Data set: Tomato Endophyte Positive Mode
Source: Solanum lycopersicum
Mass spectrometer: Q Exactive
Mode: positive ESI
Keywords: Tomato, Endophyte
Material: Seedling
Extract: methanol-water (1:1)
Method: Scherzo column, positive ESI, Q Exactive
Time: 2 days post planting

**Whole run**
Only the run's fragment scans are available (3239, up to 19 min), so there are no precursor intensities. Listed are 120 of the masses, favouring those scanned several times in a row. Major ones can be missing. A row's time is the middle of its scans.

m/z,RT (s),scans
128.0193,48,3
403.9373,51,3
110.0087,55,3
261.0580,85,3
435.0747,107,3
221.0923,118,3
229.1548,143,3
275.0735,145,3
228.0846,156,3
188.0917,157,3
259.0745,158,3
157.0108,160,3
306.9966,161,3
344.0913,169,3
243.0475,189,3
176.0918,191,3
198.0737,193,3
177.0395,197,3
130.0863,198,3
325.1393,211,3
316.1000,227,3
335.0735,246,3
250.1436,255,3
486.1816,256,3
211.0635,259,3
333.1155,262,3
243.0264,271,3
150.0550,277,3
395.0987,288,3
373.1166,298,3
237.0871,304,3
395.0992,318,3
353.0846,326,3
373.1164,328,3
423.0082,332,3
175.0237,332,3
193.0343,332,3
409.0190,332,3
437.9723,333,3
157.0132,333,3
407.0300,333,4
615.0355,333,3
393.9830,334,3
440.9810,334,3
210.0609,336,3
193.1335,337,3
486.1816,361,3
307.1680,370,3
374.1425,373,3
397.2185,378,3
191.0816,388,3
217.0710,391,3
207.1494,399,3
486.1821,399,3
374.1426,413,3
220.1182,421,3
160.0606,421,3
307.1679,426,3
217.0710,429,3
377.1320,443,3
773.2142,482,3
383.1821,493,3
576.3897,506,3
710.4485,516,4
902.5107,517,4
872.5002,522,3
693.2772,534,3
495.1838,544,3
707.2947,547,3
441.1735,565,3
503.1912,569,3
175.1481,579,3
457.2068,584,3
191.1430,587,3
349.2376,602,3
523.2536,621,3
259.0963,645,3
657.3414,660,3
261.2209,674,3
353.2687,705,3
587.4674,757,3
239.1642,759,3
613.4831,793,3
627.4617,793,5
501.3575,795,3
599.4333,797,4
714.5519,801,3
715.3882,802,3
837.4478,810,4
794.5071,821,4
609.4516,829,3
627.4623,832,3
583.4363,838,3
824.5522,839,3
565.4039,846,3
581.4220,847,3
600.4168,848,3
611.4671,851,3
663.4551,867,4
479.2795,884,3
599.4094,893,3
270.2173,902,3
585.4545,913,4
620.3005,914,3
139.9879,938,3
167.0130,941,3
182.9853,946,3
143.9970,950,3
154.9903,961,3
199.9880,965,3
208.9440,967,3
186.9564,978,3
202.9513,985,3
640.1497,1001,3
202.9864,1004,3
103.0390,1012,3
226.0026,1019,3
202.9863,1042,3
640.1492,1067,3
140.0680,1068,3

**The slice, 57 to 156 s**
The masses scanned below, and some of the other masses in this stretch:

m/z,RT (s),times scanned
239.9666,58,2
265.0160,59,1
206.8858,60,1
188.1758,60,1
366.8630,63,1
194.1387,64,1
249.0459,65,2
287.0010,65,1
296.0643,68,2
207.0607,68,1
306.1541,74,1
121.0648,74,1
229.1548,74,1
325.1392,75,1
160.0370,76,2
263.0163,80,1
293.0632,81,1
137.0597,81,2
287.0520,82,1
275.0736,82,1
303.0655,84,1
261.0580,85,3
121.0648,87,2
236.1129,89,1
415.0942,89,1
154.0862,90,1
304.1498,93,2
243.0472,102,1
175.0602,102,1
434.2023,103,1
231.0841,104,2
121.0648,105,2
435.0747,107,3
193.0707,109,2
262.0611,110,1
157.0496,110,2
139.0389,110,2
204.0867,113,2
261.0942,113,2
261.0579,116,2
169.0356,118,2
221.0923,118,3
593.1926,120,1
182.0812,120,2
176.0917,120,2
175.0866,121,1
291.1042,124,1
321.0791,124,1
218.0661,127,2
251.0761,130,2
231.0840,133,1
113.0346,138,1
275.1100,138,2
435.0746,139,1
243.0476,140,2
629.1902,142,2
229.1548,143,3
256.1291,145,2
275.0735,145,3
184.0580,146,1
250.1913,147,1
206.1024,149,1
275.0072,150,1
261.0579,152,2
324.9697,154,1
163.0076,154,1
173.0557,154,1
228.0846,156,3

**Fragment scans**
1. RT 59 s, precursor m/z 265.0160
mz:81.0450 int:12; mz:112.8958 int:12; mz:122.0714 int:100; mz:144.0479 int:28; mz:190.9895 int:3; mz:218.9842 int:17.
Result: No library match. Ranked ion formulas (unconfirmed): C7H10ClN4O3S+ 0.10.

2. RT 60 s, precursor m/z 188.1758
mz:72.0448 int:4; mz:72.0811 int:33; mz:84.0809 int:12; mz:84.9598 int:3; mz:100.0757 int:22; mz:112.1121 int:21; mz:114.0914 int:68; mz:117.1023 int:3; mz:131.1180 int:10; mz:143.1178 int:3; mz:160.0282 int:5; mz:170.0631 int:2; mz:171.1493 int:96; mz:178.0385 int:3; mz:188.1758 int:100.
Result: Neutral formula C9H21N3O ([M+H]+); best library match N8-Acetylspermidine, SMILES CC(O)=NCCCCNCCCN. Alternative with the same formula: N1-Acetylspermidine (CC(=O)NCCCNCCCCN).
Assigned peaks: 72.0448 C3H6NO+; 72.0811 C4H10N+; 84.0809 C5H10N+; 100.0757 C5H10NO+ (loss of C4H12N2); 112.1121 C7H14N+ (loss of C2H8N2O); 114.0914 C6H12NO+ (loss of C3H10N2); 131.1180 C6H15N2O+ (loss of C3H7N); 143.1178 C7H15N2O+ (loss of C2H7N); 171.1493 C9H19N2O+ (loss of NH3); 188.1758 C9H22N3O+ precursor

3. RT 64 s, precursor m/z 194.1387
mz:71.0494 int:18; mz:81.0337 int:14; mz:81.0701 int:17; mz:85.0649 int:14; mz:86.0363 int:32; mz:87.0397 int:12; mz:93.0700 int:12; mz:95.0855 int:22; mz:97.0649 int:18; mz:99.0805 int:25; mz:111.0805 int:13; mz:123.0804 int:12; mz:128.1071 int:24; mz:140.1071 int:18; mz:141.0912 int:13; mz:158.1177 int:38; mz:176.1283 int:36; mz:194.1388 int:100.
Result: Ion C8H20NO4+, likely [M+H]+ of C8H19NO4; structure open.
Assigned peaks: 71.0494 C4H7O+; 81.0337 C5H5O+; 81.0701 C6H9+; 85.0649 C5H9O+; 93.0700 C7H9+; 95.0855 C7H11+; 97.0649 C6H9O+; 99.0805 C6H11O+; 111.0805 C7H11O+; 123.0804 C8H11O+; 128.1071 C7H14NO+; 140.1071 C8H14NO+ (loss of 3 H2O); 141.0912 C8H13O2+ (loss of 2 H2O + NH3); 158.1177 C8H16NO2+ (loss of 2 H2O); 176.1283 C8H18NO3+ (loss of H2O); 194.1388 C8H20NO4+ precursor

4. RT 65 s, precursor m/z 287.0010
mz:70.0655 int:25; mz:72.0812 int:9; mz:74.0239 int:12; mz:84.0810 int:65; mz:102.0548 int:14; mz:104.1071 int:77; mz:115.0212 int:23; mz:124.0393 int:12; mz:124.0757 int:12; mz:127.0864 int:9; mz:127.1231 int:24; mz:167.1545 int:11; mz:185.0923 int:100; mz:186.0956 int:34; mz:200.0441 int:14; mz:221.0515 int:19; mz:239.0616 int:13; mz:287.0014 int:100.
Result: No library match. No confident formula. Small ions: 84.0810 C5H10N+, 74.0239 C2H4NO2+, 72.0812 C4H10N+, 70.0655 C4H8N+. Possible markers: 84.0810 (lysine or pipecolate immonium), 70.0655 (proline immonium).

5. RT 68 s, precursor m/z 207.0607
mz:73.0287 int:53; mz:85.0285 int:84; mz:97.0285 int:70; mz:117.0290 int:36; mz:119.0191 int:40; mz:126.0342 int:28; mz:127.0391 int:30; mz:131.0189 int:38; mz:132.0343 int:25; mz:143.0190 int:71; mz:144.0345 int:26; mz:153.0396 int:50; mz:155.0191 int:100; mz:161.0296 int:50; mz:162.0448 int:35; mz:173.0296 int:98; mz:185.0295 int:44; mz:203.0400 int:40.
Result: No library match. No confident formula. Small ions: 73.0287 C3H5O2+.

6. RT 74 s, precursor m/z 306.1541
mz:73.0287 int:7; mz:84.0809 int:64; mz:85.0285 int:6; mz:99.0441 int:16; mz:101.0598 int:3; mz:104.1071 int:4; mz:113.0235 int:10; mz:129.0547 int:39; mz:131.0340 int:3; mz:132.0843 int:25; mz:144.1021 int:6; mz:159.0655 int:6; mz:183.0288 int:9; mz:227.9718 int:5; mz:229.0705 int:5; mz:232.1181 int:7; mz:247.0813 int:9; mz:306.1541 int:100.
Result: Tentative composition C12H21N5NaO3+. The call may need more than this one scan.
Assigned peaks: 73.0287 C3H5O2+; 84.0809 C5H10N+; 85.0285 C4H5O2+; 99.0441 C5H7O2+; 101.0598 C5H9O2+; 104.1071 C5H14NO+; 113.0235 C5H5O3+; 129.0547 C6H9O3+; 144.1021 C7H14NO2+; 232.1181 C11H17N2NaO2+•; 247.0813 C9H12N4NaO3+ (loss of C3H9N); 306.1541 C12H21N5NaO3+ precursor

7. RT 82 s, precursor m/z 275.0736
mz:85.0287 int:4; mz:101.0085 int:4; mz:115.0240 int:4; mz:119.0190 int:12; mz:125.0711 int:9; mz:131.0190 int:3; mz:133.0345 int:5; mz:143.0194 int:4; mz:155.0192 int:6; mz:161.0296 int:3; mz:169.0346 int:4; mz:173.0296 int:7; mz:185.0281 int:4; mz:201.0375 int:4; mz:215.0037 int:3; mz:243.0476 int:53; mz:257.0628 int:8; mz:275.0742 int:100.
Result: Ion C9H16NaO8+, likely [M+Na]+ of C9H16O8; structure open.
Assigned peaks: 85.0287 C4H5O2+; 169.0346 C4H9O7+; 201.0375 C6H10NaO6+ (loss of C3H6O2); 243.0476 C8H12NaO7+ (loss of CH4O); 257.0628 C9H14NaO7+ (loss of H2O); 275.0742 C9H16NaO8+ precursor

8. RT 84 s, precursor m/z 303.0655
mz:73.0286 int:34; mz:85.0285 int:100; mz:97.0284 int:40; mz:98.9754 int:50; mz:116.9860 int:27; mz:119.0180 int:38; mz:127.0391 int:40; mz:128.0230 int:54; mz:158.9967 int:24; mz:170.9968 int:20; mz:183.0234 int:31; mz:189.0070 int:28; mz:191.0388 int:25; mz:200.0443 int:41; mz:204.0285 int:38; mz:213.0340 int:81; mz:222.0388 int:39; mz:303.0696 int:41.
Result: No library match. No confident formula. Small ions: 127.0391 C6H7O3+, 97.0284 C5H5O2+, 85.0285 C4H5O2+, 73.0286 C3H5O2+.

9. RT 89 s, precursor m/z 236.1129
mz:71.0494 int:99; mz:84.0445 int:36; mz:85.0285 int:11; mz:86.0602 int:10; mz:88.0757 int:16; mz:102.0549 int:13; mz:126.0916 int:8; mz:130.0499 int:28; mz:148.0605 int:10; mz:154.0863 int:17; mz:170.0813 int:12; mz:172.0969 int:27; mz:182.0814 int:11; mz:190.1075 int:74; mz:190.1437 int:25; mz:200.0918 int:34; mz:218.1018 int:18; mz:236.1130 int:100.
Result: Ion C9H18NO6+, likely [M+H]+ of C9H17NO6; structure open. Class: Carboxylic acids and derivatives.
Assigned peaks: 71.0494 C4H7O+; 84.0445 C4H6NO+; 85.0285 C4H5O2+; 86.0602 C4H8NO+; 88.0757 C4H10NO+; 102.0549 C4H8NO2+; 126.0916 C7H12NO+; 130.0499 C5H8NO3+; 148.0605 C5H10NO4+ (loss of C4H8O2); 154.0863 C8H12NO2+; 170.0813 C8H12NO3+; 172.0969 C8H14NO3+ (loss of CH2O2 + H2O); 182.0814 C9H12NO3+ (loss of 3 H2O); 190.1075 C8H16NO4+ (loss of CH2O2); 200.0918 C9H14NO4+ (loss of 2 H2O); 218.1018 C9H16NO5+ (loss of H2O); 236.1130 C9H18NO6+ precursor

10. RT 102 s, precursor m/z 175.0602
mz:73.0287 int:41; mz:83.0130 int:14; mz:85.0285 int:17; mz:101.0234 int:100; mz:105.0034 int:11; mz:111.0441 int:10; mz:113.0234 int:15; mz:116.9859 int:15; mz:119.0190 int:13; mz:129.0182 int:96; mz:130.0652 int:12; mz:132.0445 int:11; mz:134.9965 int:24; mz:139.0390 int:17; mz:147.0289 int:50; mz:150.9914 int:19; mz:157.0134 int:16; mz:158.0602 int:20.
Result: Composition C7H11O5+; not identified further.
Assigned peaks: 73.0287 C3H5O2+; 83.0130 C4H3O2+ (loss of C3H8O3); 85.0285 C4H5O2+ (loss of C3H6O3); 101.0234 C4H5O3+ (loss of C3H6O2); 111.0441 C6H7O2+ (loss of CH2O2 + H2O); 113.0234 C5H5O3+ (loss of C2H6O2); 129.0182 C5H5O4+ (loss of C2H6O); 139.0390 C7H7O3+ (loss of 2 H2O); 147.0289 C5H7O5+ (loss of C2H4)

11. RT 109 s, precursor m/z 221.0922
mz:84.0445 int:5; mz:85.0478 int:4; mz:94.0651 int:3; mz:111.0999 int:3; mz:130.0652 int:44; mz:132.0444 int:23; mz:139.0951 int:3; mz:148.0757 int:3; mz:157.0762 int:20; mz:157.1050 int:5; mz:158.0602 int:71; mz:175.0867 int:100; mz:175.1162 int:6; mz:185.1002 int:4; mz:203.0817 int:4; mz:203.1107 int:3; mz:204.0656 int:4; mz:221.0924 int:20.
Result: [M+H]+ of C11H12N2O3; best candidate, uncertain: Oxindolylalanine, NC(CC1C(=O)Nc2ccccc21)C(=O)O. Class: Indoles and derivatives.
Candidates for C11H12N2O3 [M+H]+, with the chance of each: Oxindolylalanine, NC(CC1C(=O)Nc2ccccc21)C(=O)O, p=63%; O=C(O)C1CC2c3ccccc3NOC2N1, p=4%; 2-(3-amino-2-oxo-3,4-dihydro-1H-quinolin-4-yl)acetic acid, NC1C(=O)Nc2ccccc2C1CC(=O)O, p=4%; O=C(O)C1CC2(O)c3ccccc3NC2N1, p=3%; something else, p=26%
Assigned peaks: 84.0445 C4H6NO+; 130.0652 C9H8N+ (loss of C2H5NO3); 132.0444 C8H6NO+ (loss of C3H7NO2); 157.0762 C10H9N2+ (loss of CH2O2 + H2O); 158.0602 C10H8NO+ (loss of CH5NO2); 175.0867 C10H11N2O+ (loss of CH2O2); 204.0656 C11H10NO3+ (loss of NH3); 221.0924 C11H13N2O3+ precursor

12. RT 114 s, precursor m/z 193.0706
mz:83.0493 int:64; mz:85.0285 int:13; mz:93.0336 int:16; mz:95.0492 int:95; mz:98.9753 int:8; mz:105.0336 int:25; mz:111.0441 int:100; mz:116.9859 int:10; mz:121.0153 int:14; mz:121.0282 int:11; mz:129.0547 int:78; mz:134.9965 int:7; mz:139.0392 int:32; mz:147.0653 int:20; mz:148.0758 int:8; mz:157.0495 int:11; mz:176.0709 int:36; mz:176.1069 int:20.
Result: Level 3: C7H12O6 | [M+H]+ | Quinic acid or isomer | O=C(O)C1(O)CC(O)C(O)C(O)C1. (Organic oxygen compounds / Organooxygen compounds).
Assigned peaks: 83.0493 C5H7O+; 85.0285 C4H5O2+; 93.0336 C6H5O+; 95.0492 C6H7O+; 111.0441 C6H7O2+; 121.0282 C7H5O2+; 129.0547 C6H9O3+ (loss of CH2O2 + H2O); 139.0392 C7H7O3+ (loss of 3 H2O); 147.0653 C6H11O4+ (loss of CH2O2); 157.0495 C7H9O4+ (loss of 2 H2O)

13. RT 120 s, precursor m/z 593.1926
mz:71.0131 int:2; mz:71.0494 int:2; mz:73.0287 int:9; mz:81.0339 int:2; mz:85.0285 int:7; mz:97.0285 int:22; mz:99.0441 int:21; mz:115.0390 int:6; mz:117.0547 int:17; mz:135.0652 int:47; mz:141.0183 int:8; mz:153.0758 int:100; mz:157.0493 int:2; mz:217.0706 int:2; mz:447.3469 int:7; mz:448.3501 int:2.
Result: Ion C21H37O19+, likely [M+H]+ of C21H36O19; structure open. This ion alone may not settle the call.
Assigned peaks: 73.0287 C3H5O2+; 85.0285 C4H5O2+; 97.0285 C5H5O2+; 99.0441 C5H7O2+; 115.0390 C5H7O3+; 117.0547 C5H9O3+; 135.0652 C5H11O4+; 141.0183 C6H5O4+; 153.0758 C5H13O5+

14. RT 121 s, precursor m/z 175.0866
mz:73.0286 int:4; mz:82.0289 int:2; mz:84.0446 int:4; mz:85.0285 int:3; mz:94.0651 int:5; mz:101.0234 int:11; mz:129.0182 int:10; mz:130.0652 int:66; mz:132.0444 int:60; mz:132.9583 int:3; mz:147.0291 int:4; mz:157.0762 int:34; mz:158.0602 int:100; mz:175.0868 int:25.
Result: Composition C10H11N2O+; not identified further. May be an in-source fragment.
Assigned peaks: 94.0651 C6H8N+ (loss of C4H3NO); 130.0652 C9H8N+ (loss of CH3NO); 132.0444 C8H6NO+ (loss of C2H5N); 157.0762 C10H9N2+ (loss of H2O); 158.0602 C10H8NO+ (loss of NH3); 175.0868 C10H11N2O+ precursor

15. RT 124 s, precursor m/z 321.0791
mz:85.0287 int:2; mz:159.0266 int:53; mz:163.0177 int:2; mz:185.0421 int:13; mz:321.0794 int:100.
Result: Ion C10H18NaO10+, likely [M+Na]+ of C10H18O10; structure open.
Assigned peaks: 85.0287 C4H5O2+; 159.0266 C4H8NaO5+; 185.0421 C6H10NaO5+; 321.0794 C10H18NaO10+ precursor

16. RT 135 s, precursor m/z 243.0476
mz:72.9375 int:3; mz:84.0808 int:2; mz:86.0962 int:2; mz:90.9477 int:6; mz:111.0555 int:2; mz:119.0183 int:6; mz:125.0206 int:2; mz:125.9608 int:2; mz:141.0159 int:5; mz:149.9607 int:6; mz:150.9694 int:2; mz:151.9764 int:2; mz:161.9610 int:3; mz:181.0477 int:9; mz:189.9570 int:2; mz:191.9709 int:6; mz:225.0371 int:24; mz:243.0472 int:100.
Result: Tentative composition C8H12NaO7+.
Assigned peaks: 125.0206 C4H6NaO3+; 141.0159 C4H6NaO4+; 181.0477 C7H10NaO4+ (loss of CH2O3); 225.0371 C8H10NaO6+ (loss of H2O); 243.0472 C8H12NaO7+ precursor

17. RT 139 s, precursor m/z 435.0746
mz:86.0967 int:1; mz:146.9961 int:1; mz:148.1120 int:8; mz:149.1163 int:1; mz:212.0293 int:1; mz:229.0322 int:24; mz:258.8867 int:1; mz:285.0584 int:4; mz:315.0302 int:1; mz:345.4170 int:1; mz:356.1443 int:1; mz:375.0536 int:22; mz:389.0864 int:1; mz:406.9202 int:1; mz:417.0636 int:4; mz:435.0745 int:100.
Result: Tentative composition C14H20NaO14+.
Assigned peaks: 229.0322 C7H10NaO7+; 285.0584 C10H14NaO8+; 375.0536 C12H16NaO12+ (loss of C2H4O2); 417.0636 C14H18NaO13+ (loss of H2O); 435.0745 C14H20NaO14+ precursor

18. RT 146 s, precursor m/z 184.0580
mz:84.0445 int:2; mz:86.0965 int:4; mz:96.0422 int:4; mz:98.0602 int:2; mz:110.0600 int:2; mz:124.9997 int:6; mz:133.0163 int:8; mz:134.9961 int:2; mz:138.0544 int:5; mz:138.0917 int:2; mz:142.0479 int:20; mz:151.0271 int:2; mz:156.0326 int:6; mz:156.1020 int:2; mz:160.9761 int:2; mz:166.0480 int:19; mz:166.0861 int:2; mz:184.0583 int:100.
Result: Ion C6H11NNaO4+, likely [M+Na]+ of C6H11NO4; structure open.
Assigned peaks: 84.0445 C4H6NO+; 96.0422 C3H7NNaO+ (loss of C3H4O3); 98.0602 C5H8NO+ (loss of CH3NaO3); 110.0600 C6H8NO+; 142.0479 C4H9NNaO3+ (loss of C2H2O); 166.0480 C6H9NNaO3+ (loss of H2O); 184.0583 C6H11NNaO4+ precursor

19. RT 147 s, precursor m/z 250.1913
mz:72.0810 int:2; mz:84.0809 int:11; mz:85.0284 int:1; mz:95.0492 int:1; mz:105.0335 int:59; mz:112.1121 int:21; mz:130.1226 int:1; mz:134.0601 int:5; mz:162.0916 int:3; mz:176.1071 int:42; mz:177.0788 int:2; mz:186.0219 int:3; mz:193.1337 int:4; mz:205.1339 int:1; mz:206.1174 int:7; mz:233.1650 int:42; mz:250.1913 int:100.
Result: [M+H]+ of C14H23N3O, probably N-[4-(3-aminopropylamino)butyl]benzamide, NCCCNCCCCNC(=O)c1ccccc1. Class: Benzene and substituted derivatives.
Candidates for C14H23N3O [M+H]+, with the chance of each: N-[4-(3-aminopropylamino)butyl]benzamide, NCCCNCCCCNC(=O)c1ccccc1, p=75%; something else, p=25%
Assigned peaks: 84.0809 C5H10N+; 105.0335 C7H5O+ benzoyl; 112.1121 C7H14N+; 134.0601 C8H8NO+; 162.0916 C10H12NO+ (loss of C4H12N2); 176.1071 C11H14NO+ (loss of C3H10N2); 193.1337 C11H17N2O+ (loss of C3H7N); 233.1650 C14H21N2O+ (loss of NH3); 250.1913 C14H24N3O+ precursor

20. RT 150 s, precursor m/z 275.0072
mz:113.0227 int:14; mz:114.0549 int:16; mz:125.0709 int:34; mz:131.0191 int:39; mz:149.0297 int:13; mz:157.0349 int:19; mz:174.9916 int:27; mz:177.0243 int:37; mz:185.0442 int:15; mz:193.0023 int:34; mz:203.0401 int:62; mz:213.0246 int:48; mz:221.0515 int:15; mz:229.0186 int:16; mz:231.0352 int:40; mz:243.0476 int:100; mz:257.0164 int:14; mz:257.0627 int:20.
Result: Likely metal adduct ion. A better scan would help confirm this.

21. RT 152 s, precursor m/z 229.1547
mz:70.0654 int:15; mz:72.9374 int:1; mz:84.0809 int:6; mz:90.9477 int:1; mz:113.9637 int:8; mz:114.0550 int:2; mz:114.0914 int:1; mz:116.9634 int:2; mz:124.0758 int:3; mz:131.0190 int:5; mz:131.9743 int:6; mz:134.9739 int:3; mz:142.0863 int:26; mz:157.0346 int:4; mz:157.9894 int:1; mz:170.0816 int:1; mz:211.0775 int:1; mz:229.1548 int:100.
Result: Tentative composition C11H21N2O3+. A better scan would help confirm this.
Candidates for C11H20N2O3 [M]+, with the chance of each: Tmap, CC(C(=O)N1CCCC1C(=O)[O-])[N+](C)(C)C, p=27%; something else, p=73%
Assigned peaks: 70.0654 C4H8N+; 84.0809 C5H10N+; 114.0550 C5H8NO2+; 114.0914 C6H12NO+; 124.0758 C7H10NO+; 142.0863 C7H12NO2+ (loss of C4H9NO); 170.0816 C8H12NO3+ (loss of C3H9N); 229.1548 C11H21N2O3+ precursor

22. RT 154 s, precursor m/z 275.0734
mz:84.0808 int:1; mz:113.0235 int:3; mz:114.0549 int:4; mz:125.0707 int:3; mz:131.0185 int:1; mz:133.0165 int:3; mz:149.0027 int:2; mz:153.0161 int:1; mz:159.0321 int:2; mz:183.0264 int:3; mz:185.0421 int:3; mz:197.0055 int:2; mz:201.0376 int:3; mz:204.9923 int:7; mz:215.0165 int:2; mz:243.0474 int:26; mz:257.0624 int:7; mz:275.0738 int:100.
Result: Tentative composition C9H16NaO8+.
Candidates for C9H16O8 [M+Na]+, with the chance of each: CCOC(=O)C(O)C(O)C(O)C(O)C(=O)OC, p=10%; something else, p=90%
Assigned peaks: 113.0235 C5H5O3+; 153.0161 C5H6NaO4+; 183.0264 C6H8NaO5+ (loss of C3H8O3); 185.0421 C6H10NaO5+ (loss of C3H6O3); 201.0376 C6H10NaO6+ (loss of C3H6O2); 215.0165 C6H8NaO7+ (loss of C3H8O); 243.0474 C8H12NaO7+ (loss of CH4O); 257.0624 C9H14NaO7+ (loss of H2O); 275.0738 C9H16NaO8+ precursor

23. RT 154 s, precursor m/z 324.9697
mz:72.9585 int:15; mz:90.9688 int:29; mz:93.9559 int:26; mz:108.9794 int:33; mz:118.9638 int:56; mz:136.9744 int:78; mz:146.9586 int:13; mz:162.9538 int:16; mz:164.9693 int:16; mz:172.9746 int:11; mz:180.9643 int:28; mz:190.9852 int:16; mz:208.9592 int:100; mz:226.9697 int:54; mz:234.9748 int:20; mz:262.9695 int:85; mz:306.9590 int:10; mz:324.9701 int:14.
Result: Likely inorganic or metal-containing ion.

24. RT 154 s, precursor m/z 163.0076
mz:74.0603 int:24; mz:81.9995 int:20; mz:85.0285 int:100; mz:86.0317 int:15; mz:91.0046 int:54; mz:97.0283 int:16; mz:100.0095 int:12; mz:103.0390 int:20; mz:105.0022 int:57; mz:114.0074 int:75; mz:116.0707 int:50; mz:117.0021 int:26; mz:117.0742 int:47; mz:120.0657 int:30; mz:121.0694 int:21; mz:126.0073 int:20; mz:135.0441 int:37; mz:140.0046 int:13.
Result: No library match. No confident formula. Precursor loses CH2O2 to 117.0021. Small ions: 103.0390 C4H7O3+, 97.0283 C5H5O2+, 85.0285 C4H5O2+.

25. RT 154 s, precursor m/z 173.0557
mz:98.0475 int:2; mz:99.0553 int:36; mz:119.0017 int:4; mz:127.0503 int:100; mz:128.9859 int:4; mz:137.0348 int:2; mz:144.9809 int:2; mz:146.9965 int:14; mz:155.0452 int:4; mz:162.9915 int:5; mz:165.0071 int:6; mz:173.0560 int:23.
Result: Ion C6H9N2O4+, likely [M+H]+ of C6H8N2O4; structure open.
Assigned peaks: 99.0553 C4H7N2O+ (loss of C2H2O3); 127.0503 C5H7N2O2+ (loss of CH2O2); 155.0452 C6H7N2O3+ (loss of H2O); 173.0560 C6H9N2O4+ precursor

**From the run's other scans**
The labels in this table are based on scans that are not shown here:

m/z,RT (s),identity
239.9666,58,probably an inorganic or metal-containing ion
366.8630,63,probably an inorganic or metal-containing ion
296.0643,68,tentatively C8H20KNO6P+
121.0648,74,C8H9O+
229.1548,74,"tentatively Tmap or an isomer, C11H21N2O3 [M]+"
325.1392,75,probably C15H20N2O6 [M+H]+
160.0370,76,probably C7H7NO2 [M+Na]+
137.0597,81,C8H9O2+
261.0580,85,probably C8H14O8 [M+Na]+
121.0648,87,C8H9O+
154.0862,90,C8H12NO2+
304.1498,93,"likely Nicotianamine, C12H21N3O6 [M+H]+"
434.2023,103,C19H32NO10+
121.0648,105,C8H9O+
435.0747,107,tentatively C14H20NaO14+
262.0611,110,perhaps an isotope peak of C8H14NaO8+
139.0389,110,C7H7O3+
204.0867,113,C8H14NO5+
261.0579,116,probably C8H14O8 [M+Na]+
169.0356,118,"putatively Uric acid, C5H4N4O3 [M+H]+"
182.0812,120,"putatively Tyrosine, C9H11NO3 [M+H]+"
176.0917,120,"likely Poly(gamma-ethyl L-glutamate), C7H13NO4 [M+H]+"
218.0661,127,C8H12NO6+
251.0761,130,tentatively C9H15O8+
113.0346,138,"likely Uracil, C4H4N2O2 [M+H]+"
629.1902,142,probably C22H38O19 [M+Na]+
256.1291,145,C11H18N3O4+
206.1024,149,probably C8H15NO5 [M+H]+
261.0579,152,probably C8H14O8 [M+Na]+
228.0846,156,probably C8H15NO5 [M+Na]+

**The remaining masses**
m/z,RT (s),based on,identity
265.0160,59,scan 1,unlabelled
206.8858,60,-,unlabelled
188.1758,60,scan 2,"putatively N8-Acetylspermidine or an isomer, C9H21N3O [M+H]+"
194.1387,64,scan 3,probably C8H19NO4 [M+H]+
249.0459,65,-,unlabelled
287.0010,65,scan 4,unlabelled
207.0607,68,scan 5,unlabelled
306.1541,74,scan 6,tentatively C12H21N5NaO3+
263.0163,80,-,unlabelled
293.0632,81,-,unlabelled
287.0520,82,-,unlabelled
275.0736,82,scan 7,probably C9H16O8 [M+Na]+
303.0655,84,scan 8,unlabelled
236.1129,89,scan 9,probably C9H17NO6 [M+H]+
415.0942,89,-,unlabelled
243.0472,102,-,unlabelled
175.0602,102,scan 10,C7H11O5+
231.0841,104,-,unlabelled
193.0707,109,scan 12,"tentatively Quinic acid or an isomer, C7H12O6 [M+H]+"
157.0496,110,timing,probably [M+H-2H2O]+ of the molecule that gives 193.0707 (tentatively Quinic acid or an isomer)
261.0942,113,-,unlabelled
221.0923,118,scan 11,"tentatively Oxindolylalanine, C11H12N2O3 [M+H]+"
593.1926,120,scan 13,probably C21H36O19 [M+H]+
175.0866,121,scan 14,C10H11N2O+
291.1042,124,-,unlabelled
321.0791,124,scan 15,probably C10H18O10 [M+Na]+
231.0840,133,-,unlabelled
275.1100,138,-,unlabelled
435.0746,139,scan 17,tentatively C14H20NaO14+
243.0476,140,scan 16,tentatively C8H12NaO7+
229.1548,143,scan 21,tentatively C11H21N2O3+
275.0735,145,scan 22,tentatively C9H16NaO8+
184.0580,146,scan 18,probably C6H11NO4 [M+Na]+
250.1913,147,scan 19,"likely N-[4-(3-aminopropylamino)butyl]benzamide, C14H23N3O [M+H]+"
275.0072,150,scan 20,probably a metal adduct ion
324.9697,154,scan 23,probably an inorganic or metal-containing ion
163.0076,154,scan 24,unlabelled
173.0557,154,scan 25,probably C6H8N2O4 [M+H]+

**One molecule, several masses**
- At 109 s, 2 masses probably come from one molecule, tentatively Quinic acid or an isomer (C7H12O6): 193.0707 [M+H]+ and 157.0496 [M+H-2H2O]+.